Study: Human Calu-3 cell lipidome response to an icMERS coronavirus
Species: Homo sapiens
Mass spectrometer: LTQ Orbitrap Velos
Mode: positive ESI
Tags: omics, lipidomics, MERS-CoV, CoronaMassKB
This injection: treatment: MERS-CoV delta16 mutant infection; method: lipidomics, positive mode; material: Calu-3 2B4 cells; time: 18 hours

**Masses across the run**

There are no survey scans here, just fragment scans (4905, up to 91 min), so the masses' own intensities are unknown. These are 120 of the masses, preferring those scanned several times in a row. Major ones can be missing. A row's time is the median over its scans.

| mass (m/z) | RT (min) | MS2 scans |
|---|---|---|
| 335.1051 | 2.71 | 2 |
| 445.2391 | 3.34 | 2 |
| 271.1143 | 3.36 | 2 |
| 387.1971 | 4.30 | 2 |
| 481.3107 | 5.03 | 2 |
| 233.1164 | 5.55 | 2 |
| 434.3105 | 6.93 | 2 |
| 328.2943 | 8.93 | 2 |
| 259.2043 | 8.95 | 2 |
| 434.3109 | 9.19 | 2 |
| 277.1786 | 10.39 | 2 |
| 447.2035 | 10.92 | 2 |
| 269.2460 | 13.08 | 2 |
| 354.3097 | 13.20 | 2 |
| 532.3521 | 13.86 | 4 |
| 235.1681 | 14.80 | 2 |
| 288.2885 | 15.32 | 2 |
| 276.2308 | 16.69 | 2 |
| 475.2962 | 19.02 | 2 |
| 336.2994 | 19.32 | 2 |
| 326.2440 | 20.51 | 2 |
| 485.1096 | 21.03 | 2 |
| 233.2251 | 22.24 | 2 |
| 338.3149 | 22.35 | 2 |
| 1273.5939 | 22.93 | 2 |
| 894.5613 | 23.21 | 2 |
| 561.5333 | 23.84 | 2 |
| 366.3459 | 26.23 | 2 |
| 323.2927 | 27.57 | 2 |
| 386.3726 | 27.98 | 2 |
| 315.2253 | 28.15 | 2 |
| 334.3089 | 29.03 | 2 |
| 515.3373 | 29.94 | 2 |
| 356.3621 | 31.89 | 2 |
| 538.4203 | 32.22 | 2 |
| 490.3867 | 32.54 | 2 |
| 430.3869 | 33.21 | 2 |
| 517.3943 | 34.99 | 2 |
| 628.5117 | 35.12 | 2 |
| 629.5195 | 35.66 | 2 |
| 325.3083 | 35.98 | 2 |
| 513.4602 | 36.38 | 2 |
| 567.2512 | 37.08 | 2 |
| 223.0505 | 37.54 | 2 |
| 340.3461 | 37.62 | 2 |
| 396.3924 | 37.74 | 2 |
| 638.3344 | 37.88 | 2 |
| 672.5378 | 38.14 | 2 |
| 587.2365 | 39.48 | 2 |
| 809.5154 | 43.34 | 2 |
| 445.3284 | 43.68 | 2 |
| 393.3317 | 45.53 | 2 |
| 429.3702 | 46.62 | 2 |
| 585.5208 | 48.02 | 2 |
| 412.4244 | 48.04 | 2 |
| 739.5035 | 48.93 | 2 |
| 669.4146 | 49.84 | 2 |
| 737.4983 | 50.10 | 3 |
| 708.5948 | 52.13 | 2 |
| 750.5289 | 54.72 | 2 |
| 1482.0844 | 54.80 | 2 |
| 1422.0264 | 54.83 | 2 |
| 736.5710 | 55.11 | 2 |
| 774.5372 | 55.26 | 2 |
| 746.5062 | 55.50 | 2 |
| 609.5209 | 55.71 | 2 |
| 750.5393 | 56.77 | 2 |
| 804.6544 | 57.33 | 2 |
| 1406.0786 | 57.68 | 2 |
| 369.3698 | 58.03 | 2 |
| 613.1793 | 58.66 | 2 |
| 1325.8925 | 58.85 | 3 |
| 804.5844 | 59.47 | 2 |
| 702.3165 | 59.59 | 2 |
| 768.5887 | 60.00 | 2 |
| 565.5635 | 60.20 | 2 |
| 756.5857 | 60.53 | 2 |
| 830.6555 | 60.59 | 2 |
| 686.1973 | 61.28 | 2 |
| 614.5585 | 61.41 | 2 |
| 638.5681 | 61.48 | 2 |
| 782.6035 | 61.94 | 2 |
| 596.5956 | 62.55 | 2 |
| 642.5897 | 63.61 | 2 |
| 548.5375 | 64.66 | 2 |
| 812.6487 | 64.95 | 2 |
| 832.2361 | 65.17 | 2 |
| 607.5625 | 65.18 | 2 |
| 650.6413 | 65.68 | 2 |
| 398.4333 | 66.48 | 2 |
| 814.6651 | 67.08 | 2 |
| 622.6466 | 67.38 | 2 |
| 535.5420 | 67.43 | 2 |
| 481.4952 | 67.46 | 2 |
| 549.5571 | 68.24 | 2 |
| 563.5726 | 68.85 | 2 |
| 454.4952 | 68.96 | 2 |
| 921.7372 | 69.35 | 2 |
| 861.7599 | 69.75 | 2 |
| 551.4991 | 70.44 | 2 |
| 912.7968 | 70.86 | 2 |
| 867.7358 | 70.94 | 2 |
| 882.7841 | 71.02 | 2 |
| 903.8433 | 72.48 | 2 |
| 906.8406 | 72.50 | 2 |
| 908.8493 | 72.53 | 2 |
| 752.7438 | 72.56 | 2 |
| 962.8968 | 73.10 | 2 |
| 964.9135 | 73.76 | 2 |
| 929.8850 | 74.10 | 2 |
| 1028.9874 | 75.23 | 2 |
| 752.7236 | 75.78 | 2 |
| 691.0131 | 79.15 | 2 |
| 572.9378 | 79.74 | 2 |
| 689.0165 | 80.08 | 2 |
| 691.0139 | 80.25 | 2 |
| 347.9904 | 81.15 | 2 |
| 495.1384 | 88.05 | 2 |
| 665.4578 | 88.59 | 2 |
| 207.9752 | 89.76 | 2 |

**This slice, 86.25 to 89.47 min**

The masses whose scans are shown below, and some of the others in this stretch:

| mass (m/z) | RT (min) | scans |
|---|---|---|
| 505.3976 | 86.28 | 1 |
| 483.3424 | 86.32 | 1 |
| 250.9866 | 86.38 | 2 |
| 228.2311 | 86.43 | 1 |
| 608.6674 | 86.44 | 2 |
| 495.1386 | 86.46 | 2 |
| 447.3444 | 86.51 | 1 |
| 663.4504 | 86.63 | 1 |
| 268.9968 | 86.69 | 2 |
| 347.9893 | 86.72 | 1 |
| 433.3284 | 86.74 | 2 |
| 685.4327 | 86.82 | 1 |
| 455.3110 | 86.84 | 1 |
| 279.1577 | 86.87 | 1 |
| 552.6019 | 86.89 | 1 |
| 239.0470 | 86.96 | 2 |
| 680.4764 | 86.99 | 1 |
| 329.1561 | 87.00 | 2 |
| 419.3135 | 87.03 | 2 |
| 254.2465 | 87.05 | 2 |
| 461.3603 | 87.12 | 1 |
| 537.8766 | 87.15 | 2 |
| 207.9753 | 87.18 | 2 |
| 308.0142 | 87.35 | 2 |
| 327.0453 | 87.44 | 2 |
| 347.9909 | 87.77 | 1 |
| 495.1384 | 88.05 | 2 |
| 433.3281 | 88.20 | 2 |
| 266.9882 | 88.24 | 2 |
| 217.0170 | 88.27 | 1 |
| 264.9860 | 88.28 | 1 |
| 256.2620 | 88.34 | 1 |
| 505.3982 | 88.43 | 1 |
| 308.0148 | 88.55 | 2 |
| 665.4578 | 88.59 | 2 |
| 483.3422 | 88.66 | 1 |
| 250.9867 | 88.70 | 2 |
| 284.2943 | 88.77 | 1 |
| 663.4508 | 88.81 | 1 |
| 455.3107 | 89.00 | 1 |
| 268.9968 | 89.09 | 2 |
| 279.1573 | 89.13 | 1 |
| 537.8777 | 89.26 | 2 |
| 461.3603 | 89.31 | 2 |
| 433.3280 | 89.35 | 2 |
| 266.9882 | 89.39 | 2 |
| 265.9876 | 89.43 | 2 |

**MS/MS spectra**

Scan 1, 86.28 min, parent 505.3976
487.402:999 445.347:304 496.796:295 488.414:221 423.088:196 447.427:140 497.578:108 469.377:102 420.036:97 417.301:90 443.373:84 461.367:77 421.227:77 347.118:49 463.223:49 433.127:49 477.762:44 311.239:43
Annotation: Neutral losses: 2 H2O to 469.377. Tentative composition C30H53N2O4+. A better scan would help confirm this.

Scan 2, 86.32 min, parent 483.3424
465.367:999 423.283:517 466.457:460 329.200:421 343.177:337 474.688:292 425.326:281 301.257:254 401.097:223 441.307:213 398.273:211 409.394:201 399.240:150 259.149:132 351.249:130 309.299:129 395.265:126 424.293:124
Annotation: Tentative composition C29H48NaO4+. Another ion of the same compound would help confirm this.

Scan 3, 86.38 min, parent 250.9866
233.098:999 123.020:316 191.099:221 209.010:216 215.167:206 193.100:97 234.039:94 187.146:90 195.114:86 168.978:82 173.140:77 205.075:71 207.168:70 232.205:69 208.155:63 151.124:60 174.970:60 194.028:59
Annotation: Reads as inorganic or metal-containing ion. A better scan would help confirm this.

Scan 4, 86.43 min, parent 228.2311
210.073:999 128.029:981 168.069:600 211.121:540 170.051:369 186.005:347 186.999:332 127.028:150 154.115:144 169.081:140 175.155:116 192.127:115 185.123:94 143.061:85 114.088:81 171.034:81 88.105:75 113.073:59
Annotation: Tentative composition C14H30NO+. A better scan would help confirm this. Some main peaks are unassigned, so the spectrum may be mixed.

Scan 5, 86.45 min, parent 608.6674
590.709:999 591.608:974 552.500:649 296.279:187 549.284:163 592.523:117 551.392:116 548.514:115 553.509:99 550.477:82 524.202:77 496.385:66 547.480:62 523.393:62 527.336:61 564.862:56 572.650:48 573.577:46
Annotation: Reads as inorganic or metal-containing ion.

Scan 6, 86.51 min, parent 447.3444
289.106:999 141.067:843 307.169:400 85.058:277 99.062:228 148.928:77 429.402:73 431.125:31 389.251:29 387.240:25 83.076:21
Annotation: Tentative composition C28H47O4+. A better scan would help confirm this. Some main peaks are unassigned, so the spectrum may be mixed.

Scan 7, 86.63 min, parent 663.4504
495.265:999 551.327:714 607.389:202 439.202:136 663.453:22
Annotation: Neutral losses: C4H8 to 607.389. [M+H]+ of C42H63O4P; best candidate, uncertain: Tris(2,4-di-tert-butylphenyl)phosphate, CC(C)(C)c1ccc(OP(=O)(Oc2ccc(C(C)(C)C)cc2C(C)(C)C)Oc2ccc(C(C)(C)C)cc2C(C)(C)C)c(C(C)(C)C)c1. Likely class: Organic phosphoric acids and derivatives.
Possible structures for C42H63O4P [M+H]+ (probability): Tris(2,4-di-tert-butylphenyl)phosphate, CC(C)(C)c1ccc(OP(=O)(Oc2ccc(C(C)(C)C)cc2C(C)(C)C)Oc2ccc(C(C)(C)C)cc2C(C)(C)C)c(C(C)(C)C)c1 0.54; tris(3,5-ditert-butylphenyl) phosphate, CC(C)(C)c1cc(OP(=O)(Oc2cc(C(C)(C)C)cc(C(C)(C)C)c2)Oc2cc(C(C)(C)C)cc(C(C)(C)C)c2)cc(C(C)(C)C)c1 0.04; none of these 0.42

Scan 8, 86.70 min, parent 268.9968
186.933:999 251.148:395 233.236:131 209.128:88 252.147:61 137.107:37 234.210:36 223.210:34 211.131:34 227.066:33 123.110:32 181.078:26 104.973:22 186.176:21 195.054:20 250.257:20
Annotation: Reads as salt cluster ion (C6H9O6Na4+). A better scan would help confirm this.

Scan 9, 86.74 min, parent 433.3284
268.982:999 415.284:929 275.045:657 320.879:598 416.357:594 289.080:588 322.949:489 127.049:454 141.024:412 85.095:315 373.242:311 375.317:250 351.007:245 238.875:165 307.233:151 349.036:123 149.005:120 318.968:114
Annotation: Tentative composition C27H45O4+. A better scan would help confirm this. Some main peaks are unassigned, so the spectrum may be mixed.

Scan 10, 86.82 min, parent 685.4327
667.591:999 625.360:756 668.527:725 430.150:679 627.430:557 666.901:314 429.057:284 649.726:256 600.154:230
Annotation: Ion formula C42H63NaO4P+; adduct and structure open. Another ion of the same compound would help confirm this.

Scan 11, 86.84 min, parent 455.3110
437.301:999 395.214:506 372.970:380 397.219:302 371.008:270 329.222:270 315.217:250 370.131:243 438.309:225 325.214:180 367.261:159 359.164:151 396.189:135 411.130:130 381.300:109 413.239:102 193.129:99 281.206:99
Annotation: Neutral losses: H2O to 437.301. Tentative composition C27H44NaO4+. Another ion of the same compound would help confirm this.

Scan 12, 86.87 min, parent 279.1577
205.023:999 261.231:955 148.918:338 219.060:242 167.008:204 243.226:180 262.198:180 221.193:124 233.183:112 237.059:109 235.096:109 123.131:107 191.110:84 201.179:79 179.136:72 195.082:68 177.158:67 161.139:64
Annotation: Ion formula C16H23O4+; adduct and structure open. A better scan would help confirm this. Some main peaks are unassigned, so the spectrum may be mixed.

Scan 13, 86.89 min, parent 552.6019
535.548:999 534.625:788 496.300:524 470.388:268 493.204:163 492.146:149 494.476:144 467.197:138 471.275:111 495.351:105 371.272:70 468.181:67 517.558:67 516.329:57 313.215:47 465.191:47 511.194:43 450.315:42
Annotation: Tentative composition C37H78NO+. A better scan would help confirm this.

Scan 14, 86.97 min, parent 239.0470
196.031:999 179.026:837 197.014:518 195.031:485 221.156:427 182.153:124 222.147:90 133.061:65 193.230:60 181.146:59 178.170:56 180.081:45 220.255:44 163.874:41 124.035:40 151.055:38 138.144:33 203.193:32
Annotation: Reads as inorganic or metal-containing ion. A better scan would help confirm this.

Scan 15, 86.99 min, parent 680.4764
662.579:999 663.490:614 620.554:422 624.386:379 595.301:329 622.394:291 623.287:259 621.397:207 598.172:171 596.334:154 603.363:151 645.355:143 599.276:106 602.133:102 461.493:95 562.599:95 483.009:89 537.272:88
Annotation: Tentative composition C42H67NO4P+. Another ion of the same compound would help confirm this. Some main peaks are unassigned, so the spectrum may be mixed.

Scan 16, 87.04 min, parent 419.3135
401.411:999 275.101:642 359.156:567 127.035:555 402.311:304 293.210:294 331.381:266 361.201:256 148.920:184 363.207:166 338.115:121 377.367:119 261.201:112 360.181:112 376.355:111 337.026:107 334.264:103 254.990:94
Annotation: Tentative composition C26H43O4+. Some main peaks are unassigned, so the spectrum may be mixed.

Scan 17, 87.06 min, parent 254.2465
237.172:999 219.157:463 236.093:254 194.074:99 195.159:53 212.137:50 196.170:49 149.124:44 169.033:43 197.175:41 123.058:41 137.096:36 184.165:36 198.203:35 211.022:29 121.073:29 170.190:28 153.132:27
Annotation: Tentative composition C16H32NO+. Some main peaks are unassigned, so the spectrum may be mixed.

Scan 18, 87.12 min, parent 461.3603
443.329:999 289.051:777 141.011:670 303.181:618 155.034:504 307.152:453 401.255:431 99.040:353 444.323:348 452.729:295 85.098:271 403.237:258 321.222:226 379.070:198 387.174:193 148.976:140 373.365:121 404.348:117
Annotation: Tentative composition C29H49O4+. A better scan would help confirm this. Some main peaks are unassigned, so the spectrum may be mixed.

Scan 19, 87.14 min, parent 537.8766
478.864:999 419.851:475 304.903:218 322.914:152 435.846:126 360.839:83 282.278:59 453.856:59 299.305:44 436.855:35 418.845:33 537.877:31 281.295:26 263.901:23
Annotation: Reads as inorganic or metal-containing ion.

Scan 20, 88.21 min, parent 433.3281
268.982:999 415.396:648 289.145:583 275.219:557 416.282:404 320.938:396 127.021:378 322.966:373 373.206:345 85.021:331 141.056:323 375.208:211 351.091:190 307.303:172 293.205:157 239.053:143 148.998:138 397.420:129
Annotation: Tentative composition C27H45O4+. A better scan would help confirm this. Some main peaks are unassigned, so the spectrum may be mixed.

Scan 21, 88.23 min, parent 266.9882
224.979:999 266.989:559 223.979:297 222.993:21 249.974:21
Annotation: Reads as inorganic or metal-containing ion.

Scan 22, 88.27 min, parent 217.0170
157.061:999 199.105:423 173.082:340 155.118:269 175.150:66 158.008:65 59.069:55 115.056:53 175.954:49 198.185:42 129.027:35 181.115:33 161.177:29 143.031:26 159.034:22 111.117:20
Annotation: Unassigned.

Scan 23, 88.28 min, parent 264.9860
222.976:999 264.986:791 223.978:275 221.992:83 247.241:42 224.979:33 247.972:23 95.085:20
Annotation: Neutral losses: C2H2O to 222.976. Ranked ion formulas (unconfirmed): C4H11O9P2+ 0.13.

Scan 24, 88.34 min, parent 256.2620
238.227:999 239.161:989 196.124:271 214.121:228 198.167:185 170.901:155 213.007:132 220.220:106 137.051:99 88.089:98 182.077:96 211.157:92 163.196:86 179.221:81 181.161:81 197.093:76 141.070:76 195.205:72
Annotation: Tentative composition C16H34NO+. Some main peaks are unassigned, so the spectrum may be mixed.

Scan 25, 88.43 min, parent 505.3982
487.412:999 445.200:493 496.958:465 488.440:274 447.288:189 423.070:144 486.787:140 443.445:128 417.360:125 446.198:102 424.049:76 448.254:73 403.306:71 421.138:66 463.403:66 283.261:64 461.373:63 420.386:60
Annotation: Tentative composition C30H53N2O4+. A better scan would help confirm this.

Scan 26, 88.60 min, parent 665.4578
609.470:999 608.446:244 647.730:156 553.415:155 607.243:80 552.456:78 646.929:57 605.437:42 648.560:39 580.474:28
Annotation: Tentative composition C42H64O4P+. The selected precursor is its M+2 isotope peak.

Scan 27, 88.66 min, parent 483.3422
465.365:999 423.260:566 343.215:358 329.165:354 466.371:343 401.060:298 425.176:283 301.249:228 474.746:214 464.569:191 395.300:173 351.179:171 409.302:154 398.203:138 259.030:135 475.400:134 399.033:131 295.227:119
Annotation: Tentative composition C29H48NaO4+. Another ion of the same compound would help confirm this.

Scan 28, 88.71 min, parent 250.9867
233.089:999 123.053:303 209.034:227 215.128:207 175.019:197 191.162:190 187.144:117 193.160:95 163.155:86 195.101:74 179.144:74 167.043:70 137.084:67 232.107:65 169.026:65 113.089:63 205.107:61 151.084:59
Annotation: Reads as inorganic or metal-containing ion. A better scan would help confirm this.

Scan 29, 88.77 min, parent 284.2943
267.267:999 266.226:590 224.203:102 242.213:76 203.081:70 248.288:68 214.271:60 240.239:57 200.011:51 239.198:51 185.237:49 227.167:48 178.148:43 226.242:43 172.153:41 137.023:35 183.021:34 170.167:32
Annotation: Tentative composition C18H38NO+. A better scan would help confirm this.

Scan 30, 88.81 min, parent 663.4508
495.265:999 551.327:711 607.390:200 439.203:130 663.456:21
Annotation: Neutral losses: C4H8 to 607.390. Assigned ions: 607.390 C38H56O4P+, 551.327 C34H48O4P+, 495.265 C30H40O4P+. [M+H]+ of C42H63O4P; best candidate, uncertain: Tris(2,4-di-tert-butylphenyl)phosphate, CC(C)(C)c1ccc(OP(=O)(Oc2ccc(C(C)(C)C)cc2C(C)(C)C)Oc2ccc(C(C)(C)C)cc2C(C)(C)C)c(C(C)(C)C)c1.
Possible structures for C42H63O4P [M+H]+ (probability): Tris(2,4-di-tert-butylphenyl)phosphate, CC(C)(C)c1ccc(OP(=O)(Oc2ccc(C(C)(C)C)cc2C(C)(C)C)Oc2ccc(C(C)(C)C)cc2C(C)(C)C)c(C(C)(C)C)c1 0.54; tris(3,5-ditert-butylphenyl) phosphate, CC(C)(C)c1cc(OP(=O)(Oc2cc(C(C)(C)C)cc(C(C)(C)C)c2)Oc2cc(C(C)(C)C)cc(C(C)(C)C)c2)cc(C(C)(C)C)c1 0.04; none of these 0.42

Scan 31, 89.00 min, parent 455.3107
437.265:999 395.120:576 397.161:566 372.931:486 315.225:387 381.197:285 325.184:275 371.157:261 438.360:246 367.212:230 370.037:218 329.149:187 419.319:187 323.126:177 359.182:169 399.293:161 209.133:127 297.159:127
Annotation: Tentative composition C27H44NaO4+. A better scan would help confirm this.

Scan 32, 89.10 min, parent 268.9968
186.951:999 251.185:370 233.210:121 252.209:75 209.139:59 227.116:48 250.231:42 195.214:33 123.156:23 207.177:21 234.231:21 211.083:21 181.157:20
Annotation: Reads as salt cluster ion (C6H9O6Na4+). A better scan would help confirm this.

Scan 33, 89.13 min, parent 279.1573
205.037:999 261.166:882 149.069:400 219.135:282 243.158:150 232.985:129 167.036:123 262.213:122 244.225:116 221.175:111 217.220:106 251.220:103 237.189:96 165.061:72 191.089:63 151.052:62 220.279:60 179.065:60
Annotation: Tentative composition C16H23O4+. Some main peaks are unassigned, so the spectrum may be mixed.

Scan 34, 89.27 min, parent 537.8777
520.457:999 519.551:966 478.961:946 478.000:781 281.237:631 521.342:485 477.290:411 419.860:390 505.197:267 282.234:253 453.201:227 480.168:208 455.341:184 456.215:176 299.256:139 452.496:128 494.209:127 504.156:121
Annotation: Reads as inorganic or metal-containing ion. A better scan would help confirm this.

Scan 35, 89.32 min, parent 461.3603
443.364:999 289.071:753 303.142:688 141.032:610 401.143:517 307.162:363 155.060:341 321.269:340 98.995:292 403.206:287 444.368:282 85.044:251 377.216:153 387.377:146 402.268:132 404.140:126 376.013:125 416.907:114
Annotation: Tentative composition C29H49O4+. A better scan would help confirm this. Some main peaks are unassigned, so the spectrum may be mixed.

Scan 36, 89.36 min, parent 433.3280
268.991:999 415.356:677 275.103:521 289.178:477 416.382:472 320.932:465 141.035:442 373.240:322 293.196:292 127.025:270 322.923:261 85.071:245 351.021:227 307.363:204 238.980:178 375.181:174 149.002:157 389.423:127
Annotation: Tentative composition C27H45O4+. A better scan would help confirm this. Some main peaks are unassigned, so the spectrum may be mixed.

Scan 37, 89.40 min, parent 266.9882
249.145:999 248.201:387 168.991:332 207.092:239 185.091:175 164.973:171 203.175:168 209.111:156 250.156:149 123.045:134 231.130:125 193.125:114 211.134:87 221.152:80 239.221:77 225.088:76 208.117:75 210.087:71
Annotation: Reads as inorganic or metal-containing ion. A better scan would help confirm this.

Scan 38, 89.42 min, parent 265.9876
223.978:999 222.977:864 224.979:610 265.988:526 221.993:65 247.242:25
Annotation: Reads as inorganic or metal-containing ion.

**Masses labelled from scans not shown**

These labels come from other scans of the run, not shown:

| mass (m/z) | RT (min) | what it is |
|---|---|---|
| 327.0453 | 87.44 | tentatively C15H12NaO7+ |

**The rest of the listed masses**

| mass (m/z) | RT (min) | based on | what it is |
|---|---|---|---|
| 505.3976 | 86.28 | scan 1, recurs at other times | tentatively C30H53N2O4+ (perhaps background, or a peak's tail) |
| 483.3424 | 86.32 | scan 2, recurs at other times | tentatively C29H48NaO4+ (perhaps background, or a peak's tail) |
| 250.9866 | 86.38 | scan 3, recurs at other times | probably an inorganic or metal-containing ion (perhaps background, or a peak's tail) |
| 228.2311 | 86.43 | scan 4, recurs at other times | tentatively C14H30NO+ (the spectrum may be mixed) (perhaps background, or a peak's tail) |
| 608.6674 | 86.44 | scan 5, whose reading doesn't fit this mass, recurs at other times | unassigned (perhaps background, or a peak's tail) |
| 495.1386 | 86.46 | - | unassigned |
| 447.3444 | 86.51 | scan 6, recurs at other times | tentatively C28H47O4+ (the spectrum may be mixed) (perhaps background, or a peak's tail) |
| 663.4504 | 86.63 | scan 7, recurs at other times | tentatively Tris(2,4-di-tert-butylphenyl)phosphate, C42H63O4P [M+H]+, usually a lab contaminant (perhaps background, or a peak's tail) |
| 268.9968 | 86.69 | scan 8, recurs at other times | probably a salt cluster ion (perhaps background, or a peak's tail) |
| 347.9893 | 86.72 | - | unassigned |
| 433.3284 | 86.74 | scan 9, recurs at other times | tentatively C27H45O4+ (the spectrum may be mixed) (perhaps background, or a peak's tail) |
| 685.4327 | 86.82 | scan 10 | probably C42H63NaO4P+ |
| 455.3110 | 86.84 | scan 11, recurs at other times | tentatively C27H44NaO4+ (perhaps background, or a peak's tail) |
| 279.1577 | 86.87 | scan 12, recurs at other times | probably C16H23O4+ (the spectrum may be mixed) (perhaps background, or a peak's tail) |
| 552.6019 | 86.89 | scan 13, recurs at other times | tentatively C37H78NO+ (perhaps background, or a peak's tail) |
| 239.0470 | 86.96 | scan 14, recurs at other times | probably an inorganic or metal-containing ion (perhaps background, or a peak's tail) |
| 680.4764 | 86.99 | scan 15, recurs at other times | tentatively C42H67NO4P+ (the spectrum may be mixed) (perhaps background, or a peak's tail) |
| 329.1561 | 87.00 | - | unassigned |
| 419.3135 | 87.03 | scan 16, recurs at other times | tentatively C26H43O4+ (the spectrum may be mixed) (perhaps background, or a peak's tail) |
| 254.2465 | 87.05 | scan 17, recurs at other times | tentatively C16H32NO+ (the spectrum may be mixed) (perhaps background, or a peak's tail) |
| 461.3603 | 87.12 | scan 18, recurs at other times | tentatively C29H49O4+ (the spectrum may be mixed) (perhaps background, or a peak's tail) |
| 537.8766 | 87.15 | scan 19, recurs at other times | probably an inorganic or metal-containing ion (perhaps background, or a peak's tail) |
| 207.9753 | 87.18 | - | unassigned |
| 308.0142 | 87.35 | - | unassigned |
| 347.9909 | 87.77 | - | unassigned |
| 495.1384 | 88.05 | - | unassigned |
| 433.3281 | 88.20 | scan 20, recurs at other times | tentatively C27H45O4+ (the spectrum may be mixed) (perhaps background, or a peak's tail) |
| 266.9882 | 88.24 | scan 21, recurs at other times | probably an inorganic or metal-containing ion (perhaps background, or a peak's tail) |
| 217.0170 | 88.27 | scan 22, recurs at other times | unassigned (perhaps background, or a peak's tail) |
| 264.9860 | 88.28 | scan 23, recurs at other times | unassigned (perhaps background, or a peak's tail) |
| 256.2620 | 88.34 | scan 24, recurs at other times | tentatively C16H34NO+ (the spectrum may be mixed) (perhaps background, or a peak's tail) |
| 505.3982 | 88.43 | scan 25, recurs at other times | tentatively C30H53N2O4+ (perhaps background, or a peak's tail) |
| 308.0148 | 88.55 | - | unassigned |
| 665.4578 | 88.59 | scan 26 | perhaps an isotope peak of C42H64O4P+ |
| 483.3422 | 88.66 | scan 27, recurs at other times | tentatively C29H48NaO4+ (perhaps background, or a peak's tail) |
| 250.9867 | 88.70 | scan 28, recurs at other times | probably an inorganic or metal-containing ion (perhaps background, or a peak's tail) |
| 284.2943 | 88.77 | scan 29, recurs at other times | tentatively C18H38NO+ (perhaps background, or a peak's tail) |
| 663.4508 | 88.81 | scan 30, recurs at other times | tentatively Tris(2,4-di-tert-butylphenyl)phosphate, C42H63O4P [M+H]+, usually a lab contaminant (perhaps background, or a peak's tail) |
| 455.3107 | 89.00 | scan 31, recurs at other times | tentatively C27H44NaO4+ (perhaps background, or a peak's tail) |
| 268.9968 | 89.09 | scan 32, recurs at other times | probably a salt cluster ion (perhaps background, or a peak's tail) |
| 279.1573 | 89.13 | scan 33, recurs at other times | tentatively C16H23O4+ (the spectrum may be mixed) (perhaps background, or a peak's tail) |
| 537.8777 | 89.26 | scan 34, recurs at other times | probably an inorganic or metal-containing ion (perhaps background, or a peak's tail) |
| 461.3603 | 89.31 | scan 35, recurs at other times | tentatively C29H49O4+ (the spectrum may be mixed) (perhaps background, or a peak's tail) |
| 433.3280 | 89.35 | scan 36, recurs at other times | tentatively C27H45O4+ (the spectrum may be mixed) (perhaps background, or a peak's tail) |
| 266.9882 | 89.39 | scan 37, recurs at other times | probably an inorganic or metal-containing ion (perhaps background, or a peak's tail) |
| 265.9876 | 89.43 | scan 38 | probably an inorganic or metal-containing ion |